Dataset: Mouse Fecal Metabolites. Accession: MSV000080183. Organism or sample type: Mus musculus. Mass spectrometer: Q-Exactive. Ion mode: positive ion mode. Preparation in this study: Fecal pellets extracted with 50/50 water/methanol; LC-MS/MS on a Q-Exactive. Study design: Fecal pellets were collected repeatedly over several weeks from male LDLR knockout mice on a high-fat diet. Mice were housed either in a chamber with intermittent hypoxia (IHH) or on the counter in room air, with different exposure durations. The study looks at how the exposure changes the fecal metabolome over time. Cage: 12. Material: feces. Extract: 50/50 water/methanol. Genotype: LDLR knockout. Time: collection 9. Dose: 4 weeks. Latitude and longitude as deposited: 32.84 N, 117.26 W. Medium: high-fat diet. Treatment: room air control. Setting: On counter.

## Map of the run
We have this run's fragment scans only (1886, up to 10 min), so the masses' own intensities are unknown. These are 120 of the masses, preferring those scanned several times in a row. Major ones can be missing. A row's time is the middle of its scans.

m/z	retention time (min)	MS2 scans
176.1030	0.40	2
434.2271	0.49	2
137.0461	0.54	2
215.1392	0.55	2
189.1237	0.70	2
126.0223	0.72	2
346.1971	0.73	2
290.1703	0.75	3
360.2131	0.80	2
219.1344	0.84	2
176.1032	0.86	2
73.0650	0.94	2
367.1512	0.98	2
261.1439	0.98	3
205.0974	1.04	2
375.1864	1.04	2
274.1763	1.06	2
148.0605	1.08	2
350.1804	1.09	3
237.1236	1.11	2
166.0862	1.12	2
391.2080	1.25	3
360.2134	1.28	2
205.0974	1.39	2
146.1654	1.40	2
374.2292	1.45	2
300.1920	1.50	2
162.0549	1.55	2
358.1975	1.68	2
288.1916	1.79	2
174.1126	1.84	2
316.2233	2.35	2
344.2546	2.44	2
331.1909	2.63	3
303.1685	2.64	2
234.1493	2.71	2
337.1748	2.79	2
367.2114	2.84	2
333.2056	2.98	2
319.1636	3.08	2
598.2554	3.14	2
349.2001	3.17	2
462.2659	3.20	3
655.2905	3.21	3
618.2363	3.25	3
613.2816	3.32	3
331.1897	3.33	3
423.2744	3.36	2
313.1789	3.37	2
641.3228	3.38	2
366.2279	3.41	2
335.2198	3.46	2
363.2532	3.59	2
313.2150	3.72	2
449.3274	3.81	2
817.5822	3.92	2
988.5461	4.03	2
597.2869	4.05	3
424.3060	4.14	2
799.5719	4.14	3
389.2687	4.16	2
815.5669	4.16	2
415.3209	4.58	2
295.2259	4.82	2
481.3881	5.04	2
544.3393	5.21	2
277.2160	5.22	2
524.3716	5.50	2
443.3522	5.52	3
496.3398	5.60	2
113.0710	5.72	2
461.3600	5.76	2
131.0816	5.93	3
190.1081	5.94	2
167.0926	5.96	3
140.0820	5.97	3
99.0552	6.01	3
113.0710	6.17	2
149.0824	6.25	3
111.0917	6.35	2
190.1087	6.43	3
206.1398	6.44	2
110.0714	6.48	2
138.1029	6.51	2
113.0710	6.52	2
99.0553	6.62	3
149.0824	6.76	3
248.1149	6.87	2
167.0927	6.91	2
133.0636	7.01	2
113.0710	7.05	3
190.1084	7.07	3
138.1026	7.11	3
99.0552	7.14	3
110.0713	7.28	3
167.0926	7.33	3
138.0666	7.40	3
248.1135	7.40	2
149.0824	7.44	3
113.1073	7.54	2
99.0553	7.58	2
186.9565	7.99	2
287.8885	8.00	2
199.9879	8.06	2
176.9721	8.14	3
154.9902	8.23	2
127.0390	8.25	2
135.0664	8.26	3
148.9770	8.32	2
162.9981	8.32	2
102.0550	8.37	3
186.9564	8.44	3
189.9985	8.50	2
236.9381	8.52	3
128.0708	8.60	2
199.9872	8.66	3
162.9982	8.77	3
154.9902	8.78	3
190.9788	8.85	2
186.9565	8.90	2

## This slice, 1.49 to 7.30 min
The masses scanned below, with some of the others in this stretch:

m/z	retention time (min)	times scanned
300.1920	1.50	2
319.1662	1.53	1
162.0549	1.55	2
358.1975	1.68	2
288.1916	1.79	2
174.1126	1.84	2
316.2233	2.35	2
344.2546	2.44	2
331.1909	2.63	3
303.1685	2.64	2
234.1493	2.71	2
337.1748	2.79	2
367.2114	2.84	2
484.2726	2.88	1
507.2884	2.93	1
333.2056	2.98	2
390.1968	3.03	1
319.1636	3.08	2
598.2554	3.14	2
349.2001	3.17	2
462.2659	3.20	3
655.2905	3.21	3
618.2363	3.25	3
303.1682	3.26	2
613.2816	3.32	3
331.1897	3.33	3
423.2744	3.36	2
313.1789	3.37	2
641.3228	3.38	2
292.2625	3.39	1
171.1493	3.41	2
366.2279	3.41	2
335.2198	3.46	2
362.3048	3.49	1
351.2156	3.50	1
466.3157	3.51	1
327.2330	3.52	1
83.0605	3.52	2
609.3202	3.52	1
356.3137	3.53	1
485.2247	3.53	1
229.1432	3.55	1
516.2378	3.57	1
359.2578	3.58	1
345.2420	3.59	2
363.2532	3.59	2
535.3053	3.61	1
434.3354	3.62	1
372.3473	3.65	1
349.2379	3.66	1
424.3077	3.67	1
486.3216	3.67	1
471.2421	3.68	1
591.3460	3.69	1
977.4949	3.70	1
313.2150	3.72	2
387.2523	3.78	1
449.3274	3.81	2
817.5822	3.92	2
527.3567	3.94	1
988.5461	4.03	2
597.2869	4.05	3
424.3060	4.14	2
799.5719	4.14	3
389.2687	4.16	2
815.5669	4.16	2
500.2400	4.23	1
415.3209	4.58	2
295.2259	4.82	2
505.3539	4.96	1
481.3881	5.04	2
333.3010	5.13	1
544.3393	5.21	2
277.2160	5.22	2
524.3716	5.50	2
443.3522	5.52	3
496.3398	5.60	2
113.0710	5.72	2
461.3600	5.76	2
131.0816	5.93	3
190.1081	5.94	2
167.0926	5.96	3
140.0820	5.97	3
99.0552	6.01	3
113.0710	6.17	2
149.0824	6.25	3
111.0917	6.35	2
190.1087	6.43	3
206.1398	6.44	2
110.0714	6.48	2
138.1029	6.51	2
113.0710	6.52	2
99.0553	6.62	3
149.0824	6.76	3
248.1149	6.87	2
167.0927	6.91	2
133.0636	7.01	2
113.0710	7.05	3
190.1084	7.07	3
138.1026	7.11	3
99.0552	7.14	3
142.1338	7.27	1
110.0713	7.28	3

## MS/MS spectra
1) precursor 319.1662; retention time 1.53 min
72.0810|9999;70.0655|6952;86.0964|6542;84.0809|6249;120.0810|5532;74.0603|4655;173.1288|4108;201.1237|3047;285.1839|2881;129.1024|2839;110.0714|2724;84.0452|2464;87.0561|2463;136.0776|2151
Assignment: Best ion formula, uncertain: C17H23N2O4+. Estimated probability 0.56.
Assigned peaks:
  70.0655 C4H8N+
  72.0810 C4H10N+
  74.0603 C3H8NO+
  84.0452 C4H6NO+
  84.0809 C5H10N+
  86.0964 C5H12N+
  87.0561 C3H7N2O+
  120.0810 C8H10N+ (loss of C9H13NO4)
  129.1024 C6H13N2O+ (loss of C11H10O3)
  173.1288 C8H17N2O2+ (loss of C9H6O2)
  201.1237 C9H17N2O3+ (loss of C8H6O)

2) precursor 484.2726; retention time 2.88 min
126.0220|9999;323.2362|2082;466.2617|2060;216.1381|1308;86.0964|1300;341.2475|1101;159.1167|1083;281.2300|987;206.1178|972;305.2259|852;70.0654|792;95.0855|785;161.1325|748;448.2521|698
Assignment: C25H42NO6S+; most likely C25H41NO6S as [M+H]+. No structure assigned. Estimated probability 0.80.
Assigned peaks:
  70.0654 C4H8N+
  86.0964 C5H12N+
  95.0855 C7H11+
  126.0220 C2H8NO3S+
  159.1167 C12H15+
  161.1325 C12H17+
  206.1178 C12H16NO2+
  216.1381 C14H18NO+
  281.2300 C18H33S+
  305.2259 C23H29+
  323.2362 C23H31O+
  341.2475 C23H33O2+
  448.2521 C25H38NO4S+ (loss of 2 H2O)
  466.2617 C25H40NO5S+ (loss of H2O)

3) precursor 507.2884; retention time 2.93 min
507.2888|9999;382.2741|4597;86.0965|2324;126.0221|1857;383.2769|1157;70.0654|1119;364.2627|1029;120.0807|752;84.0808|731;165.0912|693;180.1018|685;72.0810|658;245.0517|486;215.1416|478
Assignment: Composition C27H43N2O5S+; not identified further. Another ion of the same compound would help confirm this. Estimated probability 0.92.
Assigned peaks:
  70.0654 C4H8N+
  72.0810 C4H10N+
  84.0808 C5H10N+
  86.0965 C5H12N+
  120.0807 C8H10N+
  126.0221 C2H8NO3S+
  165.0912 C10H13O2+
  180.1018 C10H14NO2+
  245.0517 C13H11NO2S+•
  364.2627 C25H34NO+
  382.2741 C25H36NO2+ (loss of C2H7NO3S)
  507.2888 C27H43N2O5S+ precursor

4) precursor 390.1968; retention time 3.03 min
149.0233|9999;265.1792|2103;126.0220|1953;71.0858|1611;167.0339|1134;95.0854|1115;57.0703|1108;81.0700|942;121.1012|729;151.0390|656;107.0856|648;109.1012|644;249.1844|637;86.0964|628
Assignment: By mass alone: 121.1012 C9H13+, 109.1012 C8H13+, 107.0856 C8H11+, 95.0854 C7H11+, 86.0964 C5H12N+, 81.0700 C6H9+, 71.0858 C5H11+, 57.0703 C4H9+.

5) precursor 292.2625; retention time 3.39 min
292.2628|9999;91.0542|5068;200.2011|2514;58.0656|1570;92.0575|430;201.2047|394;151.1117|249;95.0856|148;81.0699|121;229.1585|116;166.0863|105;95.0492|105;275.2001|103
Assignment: C19H34NO+; most likely C19H34NO as [M]+. No structure assigned. Estimated probability 0.95.
Possible structures for C19H34NO [M]+ (probability):
  0.22 C[N+](C)(CCCCCCCCCCO)Cc1ccccc1 (in silico)
  0.78 not listed
Assigned peaks:
  58.0656 C3H8N+
  91.0542 C7H7+
  151.1117 C10H15O+ (loss of C9H19N)
  200.2011 C12H26NO+ (loss of C7H8)
  292.2628 C19H34NO+ precursor

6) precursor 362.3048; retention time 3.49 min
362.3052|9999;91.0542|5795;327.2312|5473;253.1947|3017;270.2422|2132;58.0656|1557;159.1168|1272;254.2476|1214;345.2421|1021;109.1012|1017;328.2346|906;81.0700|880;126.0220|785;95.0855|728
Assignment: Tentatively C[N+](C)(CCCCCCCCCCCCCC(=O)O)Cc1ccccc1 or a related isomer (C23H40NO2, [M]+). Estimated probability 0.51.
Possible structures for C23H40NO2 [M]+ (probability):
  0.41 C[N+](C)(CCCCCCCCCCCCCC(=O)O)Cc1ccccc1
  0.59 not listed
Assigned peaks:
  58.0656 C3H8N+
  81.0700 C6H9+
  91.0542 C7H7+
  95.0855 C7H11+
  109.1012 C8H13+
  159.1168 C12H15+
  254.2476 C16H32NO+ (loss of C7H8O)
  270.2422 C16H32NO2+ (loss of C7H8)
  362.3052 C23H40NO2+ precursor

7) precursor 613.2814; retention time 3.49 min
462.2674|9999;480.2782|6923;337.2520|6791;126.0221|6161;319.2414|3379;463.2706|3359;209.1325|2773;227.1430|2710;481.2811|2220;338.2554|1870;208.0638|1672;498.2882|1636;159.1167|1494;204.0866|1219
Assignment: Tentatively 3-Sulfocholyltaurine, CC(CCC(=O)NCCS(=O)(=O)O)C1CCC2C3C(O)CC4CC(OS(=O)(=O)O)CCC4(C)C3CC(O)C12C or a related isomer (C26H45NO10S2, [M+NH4]+). Estimated probability 0.52.
Possible structures for C26H45NO10S2 [M+NH4]+ (probability):
  0.28 3-Sulfocholyltaurine, CC(CCC(=O)NCCS(=O)(=O)O)C1CCC2C3C(O)CC4CC(OS(=O)(=O)O)CCC4(C)C3CC(O)C12C
  0.14 CC(CCC(=O)NCCS(=O)(=O)O)C1CCC2C3C(OS(=O)(=O)O)CC4CC(O)CCC4(C)C3CC(O)C12C
  0.03 CC(CCC(=O)NCCS(=O)(=O)O)C1CCC2C3C(O)CC4CC(O)CCC4(C)C3CC(OS(=O)(=O)O)C12C (in silico)
  0.55 not listed
Assigned peaks:
  126.0221 C2H8NO3S+
  159.1167 C12H15+
  208.0638 C7H14NO4S+
  227.1430 C16H19O+
  462.2674 C22H40NO9+ (loss of C4H9NOS2)
  480.2782 C22H42NO10+ (loss of C4H7NS2)

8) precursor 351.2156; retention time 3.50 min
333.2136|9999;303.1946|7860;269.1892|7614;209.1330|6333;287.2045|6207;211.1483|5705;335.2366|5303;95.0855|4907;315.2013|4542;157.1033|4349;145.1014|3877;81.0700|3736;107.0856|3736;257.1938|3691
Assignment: C20H31O5+; most likely C20H30O5 as [M+H]+. No structure assigned. This scan alone may not settle the call. Estimated probability 0.86.
Assigned peaks:
  81.0700 C6H9+
  95.0855 C7H11+
  107.0856 C8H11+
  145.1014 C11H13+
  269.1892 C19H25O+
  303.1946 C19H27O3+ (loss of CH4O2)

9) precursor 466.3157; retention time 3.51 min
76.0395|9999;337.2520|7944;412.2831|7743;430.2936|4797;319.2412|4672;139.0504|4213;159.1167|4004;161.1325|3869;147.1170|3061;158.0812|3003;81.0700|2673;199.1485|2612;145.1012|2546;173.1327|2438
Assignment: Tentatively glycohyocholic acid, CC(CCC(=O)NCC(=O)O)C1CCC2C3C(O)C(O)C4CC(O)CCC4(C)C3CCC12C (C26H43NO6, [M+H]+). Estimated probability 0.66. Likely class: Steroids and steroid derivatives.
Possible structures for C26H43NO6 [M+H]+ (probability):
  0.66 glycohyocholic acid, CC(CCC(=O)NCC(=O)O)C1CCC2C3C(O)C(O)C4CC(O)CCC4(C)C3CCC12C
  0.34 not listed
Assigned peaks:
  76.0395 C2H6NO2+
  81.0700 C6H9+
  145.1012 C11H13+
  147.1170 C11H15+
  158.0812 C7H12NO3+
  159.1167 C12H15+
  161.1325 C12H17+
  173.1327 C13H17+
  199.1485 C15H19+
  319.2412 C24H31+
  337.2520 C24H33O+
  412.2831 C26H38NO3+ (loss of 3 H2O)
  430.2936 C26H40NO4+ (loss of 2 H2O)

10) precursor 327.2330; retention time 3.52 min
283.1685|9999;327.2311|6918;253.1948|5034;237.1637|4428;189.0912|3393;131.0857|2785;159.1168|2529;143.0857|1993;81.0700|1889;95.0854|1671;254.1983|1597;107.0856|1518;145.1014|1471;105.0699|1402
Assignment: Best ion formula, uncertain: C22H31O2+. Estimated probability 0.70.
Assigned peaks:
  81.0700 C6H9+
  95.0854 C7H11+
  105.0699 C8H9+
  107.0856 C8H11+
  131.0857 C10H11+ (loss of C12H20O2)
  143.0857 C11H11+ (loss of C11H20O2)
  145.1014 C11H13+ (loss of C11H18O2)
  159.1168 C12H15+ (loss of C10H16O2)
  189.0912 C12H13O2+ (loss of C10H18)
  237.1637 C18H21+ (loss of C4H10O2)
  253.1948 C19H25+ (loss of C3H6O2)
  283.1685 C19H23O2+ (loss of C3H8)
  327.2311 C22H31O2+ precursor

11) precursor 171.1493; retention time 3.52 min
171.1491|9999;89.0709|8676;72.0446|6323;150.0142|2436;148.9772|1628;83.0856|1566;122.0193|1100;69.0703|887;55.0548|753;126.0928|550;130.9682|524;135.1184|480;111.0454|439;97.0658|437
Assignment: Tentatively 3-Cyclohexyl-1,1-dimethylurea, CN(C)C(=O)NC1CCCCC1 (C9H18N2O, [M+H]+). Estimated probability 0.62.
Possible structures for C9H18N2O [M+H]+ (probability):
  0.62 3-Cyclohexyl-1,1-dimethylurea, CN(C)C(=O)NC1CCCCC1
  0.38 not listed
Assigned peaks:
  55.0548 C4H7+ (loss of C5H12N2O)
  69.0703 C5H9+ (loss of C4H10N2O)
  72.0446 C3H6NO+ (loss of C6H13N)
  83.0856 C6H11+ (loss of C3H8N2O)
  89.0709 C3H9N2O+ (loss of C6H10)
  97.0658 C6H9O+ (loss of C3H10N2)
  171.1491 C9H19N2O+ precursor

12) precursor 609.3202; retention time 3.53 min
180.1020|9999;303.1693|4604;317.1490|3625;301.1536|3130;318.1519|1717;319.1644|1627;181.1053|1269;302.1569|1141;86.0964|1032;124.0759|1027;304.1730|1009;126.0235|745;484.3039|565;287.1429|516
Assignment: By mass alone: 86.0964 C5H12N+.

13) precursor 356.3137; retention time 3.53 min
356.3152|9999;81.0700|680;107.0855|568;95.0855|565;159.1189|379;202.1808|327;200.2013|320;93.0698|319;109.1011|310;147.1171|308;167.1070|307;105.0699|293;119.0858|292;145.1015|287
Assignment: Best ion formula, uncertain: C21H42NO3+. Estimated probability 0.61.
Assigned peaks:
  81.0700 C6H9+
  93.0698 C7H9+
  95.0855 C7H11+
  105.0699 C8H9+
  107.0855 C8H11+
  109.1011 C8H13+
  119.0858 C9H11+
  145.1015 C11H13+
  147.1171 C11H15+
  167.1070 C10H15O2+
  200.2013 C12H26NO+ (loss of C9H16O2)
  202.1808 C11H24NO2+ (loss of C10H18O)
  356.3152 C21H42NO3+ precursor

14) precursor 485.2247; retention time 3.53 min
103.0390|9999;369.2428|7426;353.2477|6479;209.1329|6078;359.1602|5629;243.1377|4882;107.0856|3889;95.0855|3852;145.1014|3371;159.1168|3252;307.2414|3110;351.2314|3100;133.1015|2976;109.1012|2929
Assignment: By mass alone: 159.1168 C12H15+, 145.1014 C11H13+, 133.1015 C10H13+, 109.1012 C8H13+, 107.0856 C8H11+, 103.0390 C4H7O3+, 95.0855 C7H11+.

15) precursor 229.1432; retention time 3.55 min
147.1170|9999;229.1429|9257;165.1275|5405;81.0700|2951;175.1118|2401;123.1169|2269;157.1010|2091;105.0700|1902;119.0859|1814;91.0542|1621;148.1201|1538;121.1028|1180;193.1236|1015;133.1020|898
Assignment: Likely the lipid FA 12:2;O2 (C12H20O4, [M+H]+). Estimated probability 0.77.
Assigned peaks:
  81.0700 C6H9+ (loss of C6H12O4)
  91.0542 C7H7+
  105.0700 C8H9+
  119.0859 C9H11+
  123.1169 C9H15+ (loss of C3H6O4)
  133.1020 C10H13+
  147.1170 C11H15+
  157.1010 C12H13+
  165.1275 C11H17O+ (loss of CH2O2 + H2O)
  175.1118 C12H15O+ (loss of 3 H2O)
  193.1236 C12H17O2+ (loss of 2 H2O)
  229.1429 C12H21O4+ precursor

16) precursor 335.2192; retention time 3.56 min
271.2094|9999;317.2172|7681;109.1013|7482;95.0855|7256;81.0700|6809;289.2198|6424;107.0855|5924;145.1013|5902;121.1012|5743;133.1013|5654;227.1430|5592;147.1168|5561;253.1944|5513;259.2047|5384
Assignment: By mass alone: 133.1013 C10H13+, 121.1012 C9H13+, 109.1013 C8H13+, 107.0855 C8H11+, 95.0855 C7H11+, 81.0700 C6H9+.

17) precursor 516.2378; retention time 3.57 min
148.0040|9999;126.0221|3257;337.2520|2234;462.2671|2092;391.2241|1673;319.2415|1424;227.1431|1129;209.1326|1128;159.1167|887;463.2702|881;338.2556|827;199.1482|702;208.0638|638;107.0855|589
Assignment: Best ion formula, uncertain: C26H39NNaO6S+. This scan alone may not settle the call. Estimated probability 0.71.
Assigned peaks:
  107.0855 C8H11+
  126.0221 C2H8NO3S+
  159.1167 C12H15+
  199.1482 C15H19+
  208.0638 C7H14NO4S+
  391.2241 C24H32NaO3+ (loss of C2H7NO3S)

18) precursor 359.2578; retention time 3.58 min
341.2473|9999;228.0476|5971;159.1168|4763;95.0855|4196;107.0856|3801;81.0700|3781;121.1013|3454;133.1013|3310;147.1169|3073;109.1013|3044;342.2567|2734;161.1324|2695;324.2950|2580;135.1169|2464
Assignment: Neutral losses: H2O to 341.2473. By mass alone: 161.1324 C12H17+, 159.1168 C12H15+, 147.1169 C11H15+, 135.1169 C10H15+, 133.1013 C10H13+, 121.1013 C9H13+, 109.1013 C8H13+, 107.0856 C8H11+, 95.0855 C7H11+, 81.0700 C6H9+.

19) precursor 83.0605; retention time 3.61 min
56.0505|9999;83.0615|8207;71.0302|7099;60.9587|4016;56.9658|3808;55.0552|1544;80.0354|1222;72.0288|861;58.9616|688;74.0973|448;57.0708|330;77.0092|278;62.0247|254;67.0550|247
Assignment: Composition C4H7N2+; not identified further. This scan alone may not settle the call.

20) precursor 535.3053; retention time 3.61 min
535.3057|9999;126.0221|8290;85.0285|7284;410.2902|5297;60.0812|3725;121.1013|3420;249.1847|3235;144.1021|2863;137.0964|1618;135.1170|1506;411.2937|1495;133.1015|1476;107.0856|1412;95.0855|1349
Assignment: C25H47N2O8S+; most likely C25H46N2O8S as [M+H]+. No structure assigned. Estimated probability 0.83.
Possible structures for C25H46N2O8S [M+H]+ (probability):
  0.18 C[N+](C)(C)CC(CC(=O)[O-])OC(=O)CCCCCCCC=CCCCCCC(=O)NCCS(=O)(=O)O (in silico)
  0.82 not listed
Assigned peaks:
  60.0812 C3H10N+
  85.0285 C4H5O2+
  95.0855 C7H11+
  107.0856 C8H11+
  121.1013 C9H13+
  126.0221 C2H8NO3S+
  133.1015 C10H13+
  135.1170 C10H15+
  137.0964 C9H13O+
  144.1021 C7H14NO2+
  249.1847 C16H25O2+
  410.2902 C23H40NO5+ (loss of C2H7NO3S)
  535.3057 C25H47N2O8S+ precursor

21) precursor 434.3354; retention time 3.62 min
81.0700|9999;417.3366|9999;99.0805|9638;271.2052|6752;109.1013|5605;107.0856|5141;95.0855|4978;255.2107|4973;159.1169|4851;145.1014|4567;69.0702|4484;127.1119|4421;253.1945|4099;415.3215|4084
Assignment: Tentative formulas, best first: C25H44N3O3+ 0.55. The first would be C25H43N3O3 as [M+H]+. Assuming C25H44N3O3+: fragment formulas: 271.2052 C19H27O+, 255.2107 C19H27+, 159.1169 C12H15+, 145.1014 C11H13+, 127.1119 C8H15O+, 109.1013 C8H13+, 107.0856 C8H11+, 99.0805 C6H11O+, 95.0855 C7H11+, 81.0700 C6H9+, 69.0702 C5H9+.

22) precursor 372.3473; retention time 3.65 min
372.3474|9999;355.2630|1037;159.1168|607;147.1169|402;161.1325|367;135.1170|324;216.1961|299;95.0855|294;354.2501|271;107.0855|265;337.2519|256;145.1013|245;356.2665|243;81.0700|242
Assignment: Best ion formula, uncertain: C22H46NO3+. Estimated probability 0.52.
Assigned peaks:
  81.0700 C6H9+
  95.0855 C7H11+
  107.0855 C8H11+
  135.1170 C10H15+
  145.1013 C11H13+
  147.1169 C11H15+
  159.1168 C12H15+
  161.1325 C12H17+
  216.1961 C12H26NO2+ (loss of C10H20O)
  372.3474 C22H46NO3+ precursor

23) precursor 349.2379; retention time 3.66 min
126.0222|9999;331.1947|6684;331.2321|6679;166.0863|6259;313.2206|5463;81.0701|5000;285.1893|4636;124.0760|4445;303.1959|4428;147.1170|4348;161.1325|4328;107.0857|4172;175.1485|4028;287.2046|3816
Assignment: Composition C21H33O4+; not identified further. This scan alone may not settle the call. Estimated probability 0.97.
Possible structures for C21H32O4 [M+H]+ (probability):
  0.24 CC(=O)C1(O)CCC2C3CCC4CC(O)CCC4(C)C3C(=O)CC21C
  0.14 Alfadolone, CC12CC(=O)C3C(CCC4CC(O)CCC43C)C1CCC2C(=O)CO
  0.05 CC12CCC(O)CC1CCC1C2C(=O)CC2(C)C1CCC(=O)C2(C)O
  0.57 not listed
Assigned peaks:
  81.0701 C6H9+
  107.0857 C8H11+
  147.1170 C11H15+
  161.1325 C12H17+ (loss of C9H16O4)
  175.1485 C13H19+ (loss of C8H14O4)
  303.1959 C19H27O3+ (loss of C2H6O)

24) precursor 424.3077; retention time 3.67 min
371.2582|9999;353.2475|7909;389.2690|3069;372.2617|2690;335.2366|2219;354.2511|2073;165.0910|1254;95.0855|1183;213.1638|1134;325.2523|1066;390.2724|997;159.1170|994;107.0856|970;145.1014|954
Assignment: Likely 3-alpha-7-beta-12-keto, CC(CCC(=O)O)C1CCC2C3C(O)CC4CC(O)CCC4(C)C3CC(=O)C12C or a close isomer (C24H38O5, [M+NH4]+). Estimated probability 0.85.
Possible structures for C24H38O5 [M+NH4]+ (probability):
  0.47 3-alpha-7-beta-12-keto, CC(CCC(=O)O)C1CCC2C3C(O)CC4CC(O)CCC4(C)C3CC(=O)C12C
  0.05 CC(CCC(=O)O)C1CCC2C3C(=O)C(O)C4CC(O)CCC4(C)C3CCC12C
  0.04 3alpha,12beta-Dihydroxy-11-oxo-5beta-cholan-24-oic Acid, CC(CCC(=O)O)C1CCC2C3CCC4CC(O)CCC4(C)C3C(=O)C(O)C12C
  0.03 CC(CCC(=O)O)C1CCC2C3OC(=O)CC4CC(O)CCC4(C)C3CCC12C
  0.03 CC(CCC(=O)O)C1CC(=O)C2C3CCC4CC(O)CCC4(C)C3CC(O)C12C
  0.38 not listed
Assigned peaks:
  95.0855 C7H11+
  107.0856 C8H11+
  145.1014 C11H13+
  159.1170 C12H15+
  165.0910 C10H13O2+
  213.1638 C16H21+
  325.2523 C23H33O+
  335.2366 C24H31O+
  353.2475 C24H33O2+
  371.2582 C24H35O3+ (loss of 2 H2O + NH3)
  389.2690 C24H37O4+ (loss of H2O + NH3)

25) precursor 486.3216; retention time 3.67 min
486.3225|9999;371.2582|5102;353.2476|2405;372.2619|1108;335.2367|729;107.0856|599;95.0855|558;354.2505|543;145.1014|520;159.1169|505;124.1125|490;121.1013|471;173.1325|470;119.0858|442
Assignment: Best ion formula, uncertain: C29H44NO5+. Estimated probability 0.56.
Assigned peaks:
  95.0855 C7H11+
  107.0856 C8H11+
  119.0858 C9H11+
  121.1013 C9H13+
  124.1125 C8H14N+
  145.1014 C11H13+
  159.1169 C12H15+
  173.1325 C13H17+
  335.2367 C24H31O+ (loss of C5H13NO4)
  353.2476 C24H33O2+ (loss of C5H11NO3)
  371.2582 C24H35O3+ (loss of C5H9NO2)
  486.3225 C29H44NO5+ precursor

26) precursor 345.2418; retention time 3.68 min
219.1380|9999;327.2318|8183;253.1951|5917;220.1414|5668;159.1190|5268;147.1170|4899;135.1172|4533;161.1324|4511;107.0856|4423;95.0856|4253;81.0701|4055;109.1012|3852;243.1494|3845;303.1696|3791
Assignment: Neutral losses: H2O to 327.2318. By mass alone: 161.1324 C12H17+, 147.1170 C11H15+, 135.1172 C10H15+, 109.1012 C8H13+, 107.0856 C8H11+, 95.0856 C7H11+, 81.0701 C6H9+.

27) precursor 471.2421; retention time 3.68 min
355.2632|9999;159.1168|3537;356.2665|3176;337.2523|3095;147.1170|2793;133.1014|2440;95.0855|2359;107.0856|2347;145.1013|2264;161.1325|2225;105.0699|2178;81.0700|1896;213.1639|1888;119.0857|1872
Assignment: Best ion formula, uncertain: C24H39O7S+. Estimated probability 0.74. Likely class: Steroids and steroid derivatives.
Assigned peaks:
  81.0700 C6H9+
  95.0855 C7H11+
  105.0699 C8H9+
  107.0856 C8H11+
  119.0857 C9H11+
  133.1014 C10H13+
  145.1013 C11H13+
  147.1170 C11H15+
  159.1168 C12H15+
  161.1325 C12H17+
  213.1639 C16H21+

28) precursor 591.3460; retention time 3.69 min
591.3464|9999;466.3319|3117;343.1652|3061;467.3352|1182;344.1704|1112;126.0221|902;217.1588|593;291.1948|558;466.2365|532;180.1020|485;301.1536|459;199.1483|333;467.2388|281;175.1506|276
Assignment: No annotation.

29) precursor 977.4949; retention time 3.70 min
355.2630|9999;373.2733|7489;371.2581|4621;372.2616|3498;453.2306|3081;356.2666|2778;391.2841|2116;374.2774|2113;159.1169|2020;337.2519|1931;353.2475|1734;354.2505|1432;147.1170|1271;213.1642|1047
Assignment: Composition C48H81O16S2+; not identified further. This scan alone may not settle the call. Estimated probability 0.98.
Possible structures for C24H40O8S [2M+H]+ (probability):
  0.12 Cholic acid 3-sulfate, CC(CCC(=O)O)C1CCC2C3C(O)CC4CC(OS(=O)(=O)O)CCC4(C)C3CC(O)C12C
  0.88 not listed
Assigned peaks:
  147.1170 C11H15+
  159.1169 C12H15+
  213.1642 C16H21+
  337.2519 C24H33O+
  353.2475 C24H33O2+
  355.2630 C24H35O2+
  371.2581 C24H35O3+
  373.2733 C24H37O3+
  391.2841 C24H39O4+

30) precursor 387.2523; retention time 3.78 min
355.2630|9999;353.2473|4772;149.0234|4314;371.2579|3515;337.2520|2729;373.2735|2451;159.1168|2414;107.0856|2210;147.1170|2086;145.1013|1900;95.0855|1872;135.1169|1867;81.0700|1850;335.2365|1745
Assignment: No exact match. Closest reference: cholic acid, CC(CCC(=O)O)C1CCC2C3C(O)CC4CC(O)CCC4(C)C3CC(O)C12C ([M+H-H2O]+ 391.2843), shifted by -4.0313 (-H4). 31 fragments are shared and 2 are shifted. Ion formula C24H35O4+. Treat the relationship as a lead only.
Assigned peaks:
  81.0700 C6H9+
  95.0855 C7H11+
  107.0856 C8H11+
  135.1169 C10H15+
  145.1013 C11H13+
  147.1170 C11H15+
  159.1168 C12H15+

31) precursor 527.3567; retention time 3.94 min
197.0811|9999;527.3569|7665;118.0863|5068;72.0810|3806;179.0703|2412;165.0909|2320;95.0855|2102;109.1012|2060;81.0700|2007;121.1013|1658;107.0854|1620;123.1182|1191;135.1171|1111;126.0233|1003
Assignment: By mass alone: 135.1171 C10H15+, 121.1013 C9H13+, 118.0863 C5H12NO2+, 109.1012 C8H13+, 107.0854 C8H11+, 95.0855 C7H11+, 81.0700 C6H9+, 72.0810 C4H10N+.

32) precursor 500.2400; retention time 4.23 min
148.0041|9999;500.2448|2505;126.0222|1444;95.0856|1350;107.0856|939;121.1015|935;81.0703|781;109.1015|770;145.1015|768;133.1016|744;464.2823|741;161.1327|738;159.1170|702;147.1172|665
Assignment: By mass alone: 161.1327 C12H17+, 159.1170 C12H15+, 147.1172 C11H15+, 145.1015 C11H13+, 133.1016 C10H13+, 121.1015 C9H13+, 109.1015 C8H13+, 107.0856 C8H11+, 95.0856 C7H11+, 81.0703 C6H9+.

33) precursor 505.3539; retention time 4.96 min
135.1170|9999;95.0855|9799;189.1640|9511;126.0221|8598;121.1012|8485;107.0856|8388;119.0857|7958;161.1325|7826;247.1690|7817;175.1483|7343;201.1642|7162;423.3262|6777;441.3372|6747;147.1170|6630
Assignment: Level 3: related to the [M+H]+ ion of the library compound, C=C(C)C1CCC2(C(=O)O)CCC3(C)C(CCC4C5(C)CCC(=O)C(C)(C)C5C(O)CC43C)C12, with +H2O2 (+34.0055 Da). 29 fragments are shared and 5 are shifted. That gives C30H48O6 ([M+H]+). Treat the relationship as a lead only.
Assigned peaks:
  95.0855 C7H11+
  107.0856 C8H11+
  119.0857 C9H11+
  121.1012 C9H13+
  135.1170 C10H15+
  147.1170 C11H15+
  161.1325 C12H17+
  175.1483 C13H19+
  189.1640 C14H21+
  201.1642 C15H21+
  247.1690 C16H23O2+
  423.3262 C29H43O2+
  441.3372 C29H45O3+ (loss of CH2O2 + H2O)

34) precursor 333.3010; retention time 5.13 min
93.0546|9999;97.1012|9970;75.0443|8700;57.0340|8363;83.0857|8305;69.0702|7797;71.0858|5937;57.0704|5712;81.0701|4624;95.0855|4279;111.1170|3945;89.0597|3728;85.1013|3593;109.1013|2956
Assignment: C19H41O4+; most likely C19H40O4 as [M+H]+. No structure assigned. Estimated probability 0.98.
Possible structures for C19H40O4 [M+H]+ (probability):
  0.07 1-O-(1-hydroxyhexadecyl)-glycerol, CCCCCCCCCCCCCCCC(O)OCC(O)CO
  0.04 1-O-(2R-hydroxy-hexadecyl)-glycerol, CCCCCCCCCCCCCCC(O)COCC(O)CO
  0.89 not listed
Assigned peaks:
  57.0340 C3H5O+
  57.0704 C4H9+
  69.0702 C5H9+
  71.0858 C5H11+
  75.0443 C3H7O2+
  81.0701 C6H9+
  83.0857 C6H11+
  85.1013 C6H13+
  93.0546 C3H9O3+
  95.0855 C7H11+
  97.1012 C7H13+
  109.1013 C8H13+
  111.1170 C8H15+

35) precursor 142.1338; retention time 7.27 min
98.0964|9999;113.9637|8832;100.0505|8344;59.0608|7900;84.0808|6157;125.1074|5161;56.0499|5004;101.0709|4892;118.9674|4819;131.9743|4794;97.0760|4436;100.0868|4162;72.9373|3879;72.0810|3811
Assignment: Composition C7H16N3+; not identified further. Estimated probability 0.96.
Assigned peaks:
  56.0499 C3H6N+ (loss of C4H10N2)
  59.0608 C2H7N2+ (loss of C5H9N)
  72.0810 C4H10N+ (loss of C3H6N2)
  84.0808 C5H10N+ (loss of C2H6N2)
  97.0760 C5H9N2+ (loss of C2H7N)
  98.0964 C6H12N+ (loss of CH4N2)
  100.0868 C4H10N3+ (loss of C3H6)
  125.1074 C7H13N2+ (loss of NH3)

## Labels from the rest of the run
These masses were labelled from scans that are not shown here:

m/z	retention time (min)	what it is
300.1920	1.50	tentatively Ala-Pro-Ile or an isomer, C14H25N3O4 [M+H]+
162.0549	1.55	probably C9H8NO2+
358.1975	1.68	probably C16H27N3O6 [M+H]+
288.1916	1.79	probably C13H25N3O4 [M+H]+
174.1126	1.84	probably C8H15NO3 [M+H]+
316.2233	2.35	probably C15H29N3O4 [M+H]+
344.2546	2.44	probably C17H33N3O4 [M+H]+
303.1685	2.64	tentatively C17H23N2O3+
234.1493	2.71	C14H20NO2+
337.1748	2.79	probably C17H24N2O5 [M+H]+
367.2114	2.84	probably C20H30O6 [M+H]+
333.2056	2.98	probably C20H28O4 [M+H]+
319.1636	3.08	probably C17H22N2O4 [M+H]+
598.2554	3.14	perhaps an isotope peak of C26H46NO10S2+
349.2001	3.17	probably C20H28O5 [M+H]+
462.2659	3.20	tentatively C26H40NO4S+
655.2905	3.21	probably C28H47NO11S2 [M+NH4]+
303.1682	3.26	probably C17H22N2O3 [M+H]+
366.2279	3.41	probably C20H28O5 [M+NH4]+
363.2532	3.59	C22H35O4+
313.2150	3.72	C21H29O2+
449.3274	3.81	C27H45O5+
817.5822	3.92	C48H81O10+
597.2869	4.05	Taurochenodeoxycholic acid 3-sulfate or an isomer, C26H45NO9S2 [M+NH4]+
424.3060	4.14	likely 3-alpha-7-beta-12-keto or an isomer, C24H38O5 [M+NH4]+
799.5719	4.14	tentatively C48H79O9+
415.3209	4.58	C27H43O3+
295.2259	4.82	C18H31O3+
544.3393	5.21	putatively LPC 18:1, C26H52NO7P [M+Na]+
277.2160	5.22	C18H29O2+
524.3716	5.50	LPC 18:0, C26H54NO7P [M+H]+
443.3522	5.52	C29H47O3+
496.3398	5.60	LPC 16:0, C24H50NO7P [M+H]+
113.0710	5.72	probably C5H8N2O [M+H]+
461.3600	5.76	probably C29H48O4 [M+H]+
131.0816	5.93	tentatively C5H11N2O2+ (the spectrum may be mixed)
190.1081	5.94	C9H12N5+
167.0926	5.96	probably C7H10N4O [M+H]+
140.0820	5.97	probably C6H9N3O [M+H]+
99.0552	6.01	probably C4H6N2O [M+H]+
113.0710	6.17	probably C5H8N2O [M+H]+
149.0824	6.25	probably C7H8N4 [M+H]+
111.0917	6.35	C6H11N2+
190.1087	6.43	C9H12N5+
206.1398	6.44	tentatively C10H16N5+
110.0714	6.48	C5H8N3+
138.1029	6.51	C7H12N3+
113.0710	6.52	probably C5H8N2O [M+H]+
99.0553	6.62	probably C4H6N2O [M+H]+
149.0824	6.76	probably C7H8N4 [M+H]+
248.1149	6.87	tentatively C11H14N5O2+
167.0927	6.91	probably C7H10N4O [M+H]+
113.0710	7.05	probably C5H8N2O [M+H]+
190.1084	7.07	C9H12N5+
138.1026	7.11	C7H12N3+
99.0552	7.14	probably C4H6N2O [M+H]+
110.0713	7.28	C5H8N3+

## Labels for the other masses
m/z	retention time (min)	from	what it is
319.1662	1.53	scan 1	tentatively C17H23N2O4+
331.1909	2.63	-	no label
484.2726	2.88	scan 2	probably C25H41NO6S [M+H]+
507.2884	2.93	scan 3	probably C27H43N2O5S+
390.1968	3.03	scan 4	no label
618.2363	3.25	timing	probably [M+Na]+ of the molecule that gives 613.2816 (tentatively 3-Sulfocholyltaurine or an isomer)
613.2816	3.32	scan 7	tentatively 3-Sulfocholyltaurine or an isomer, C26H45NO10S2 [M+NH4]+
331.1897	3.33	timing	probably [M+H-H2O]+ of the molecule that gives 366.2279 (C20H28O5)
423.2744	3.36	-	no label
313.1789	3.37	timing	probably [M+H-2H2O]+ of the molecule that gives 366.2279 (C20H28O5)
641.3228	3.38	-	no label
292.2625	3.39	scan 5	probably C19H34NO [M]+
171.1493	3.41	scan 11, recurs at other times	tentatively 3-Cyclohexyl-1,1-dimethylurea, C9H18N2O [M+H]+ (perhaps background, or a peak's tail)
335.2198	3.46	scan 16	no label
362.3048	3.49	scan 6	tentatively C[N+](C)(CCCCCCCCCCCCCC(=O)O)Cc1ccccc1 or an isomer, C23H40NO2 [M]+
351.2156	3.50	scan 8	probably C20H30O5 [M+H]+
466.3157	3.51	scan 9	tentatively glycohyocholic acid, C26H43NO6 [M+H]+
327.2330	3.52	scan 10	tentatively C22H31O2+
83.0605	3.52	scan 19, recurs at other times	probably C4H7N2+ (perhaps background, or a peak's tail)
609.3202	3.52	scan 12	no label
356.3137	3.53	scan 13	tentatively C21H42NO3+
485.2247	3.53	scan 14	no label
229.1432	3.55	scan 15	likely FA 12:2;O2, C12H20O4 [M+H]+
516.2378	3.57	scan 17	tentatively C26H39NNaO6S+
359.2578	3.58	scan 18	no label
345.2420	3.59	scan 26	no label
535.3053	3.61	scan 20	probably C25H46N2O8S [M+H]+
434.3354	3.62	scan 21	no label
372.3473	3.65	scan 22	tentatively C22H46NO3+
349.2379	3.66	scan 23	probably C21H33O4+
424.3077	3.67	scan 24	likely 3-alpha-7-beta-12-keto or an isomer, C24H38O5 [M+NH4]+
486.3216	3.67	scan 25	tentatively C29H44NO5+
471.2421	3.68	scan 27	tentatively C24H39O7S+
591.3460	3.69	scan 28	no label
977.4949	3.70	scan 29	probably C48H81O16S2+
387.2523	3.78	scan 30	C24H35O4+
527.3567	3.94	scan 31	no label
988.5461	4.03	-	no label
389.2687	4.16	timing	probably [M+H-H2O]+ of the molecule that gives 424.3060 (likely 3-alpha-7-beta-12-keto or an isomer)
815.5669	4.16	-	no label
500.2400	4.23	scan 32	no label
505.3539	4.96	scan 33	probably C30H48O6 [M+H]+
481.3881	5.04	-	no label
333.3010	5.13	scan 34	probably C19H40O4 [M+H]+
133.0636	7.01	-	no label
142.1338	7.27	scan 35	C7H16N3+

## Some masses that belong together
- At 3.32 min, 2 masses probably come from one molecule, tentatively 3-Sulfocholyltaurine or an isomer (C26H45NO10S2): 613.2816 [M+NH4]+ and 618.2363 [M+Na]+.
- At 3.41 min, 3 masses probably come from one molecule, C20H28O5: 366.2279 [M+NH4]+, 331.1897 [M+H-H2O]+ and 313.1789 [M+H-2H2O]+.
- At 4.14 min, 2 masses probably come from one molecule, likely 3-alpha-7-beta-12-keto or an isomer (C24H38O5): 424.3060 [M+NH4]+ and 389.2687 [M+H-H2O]+.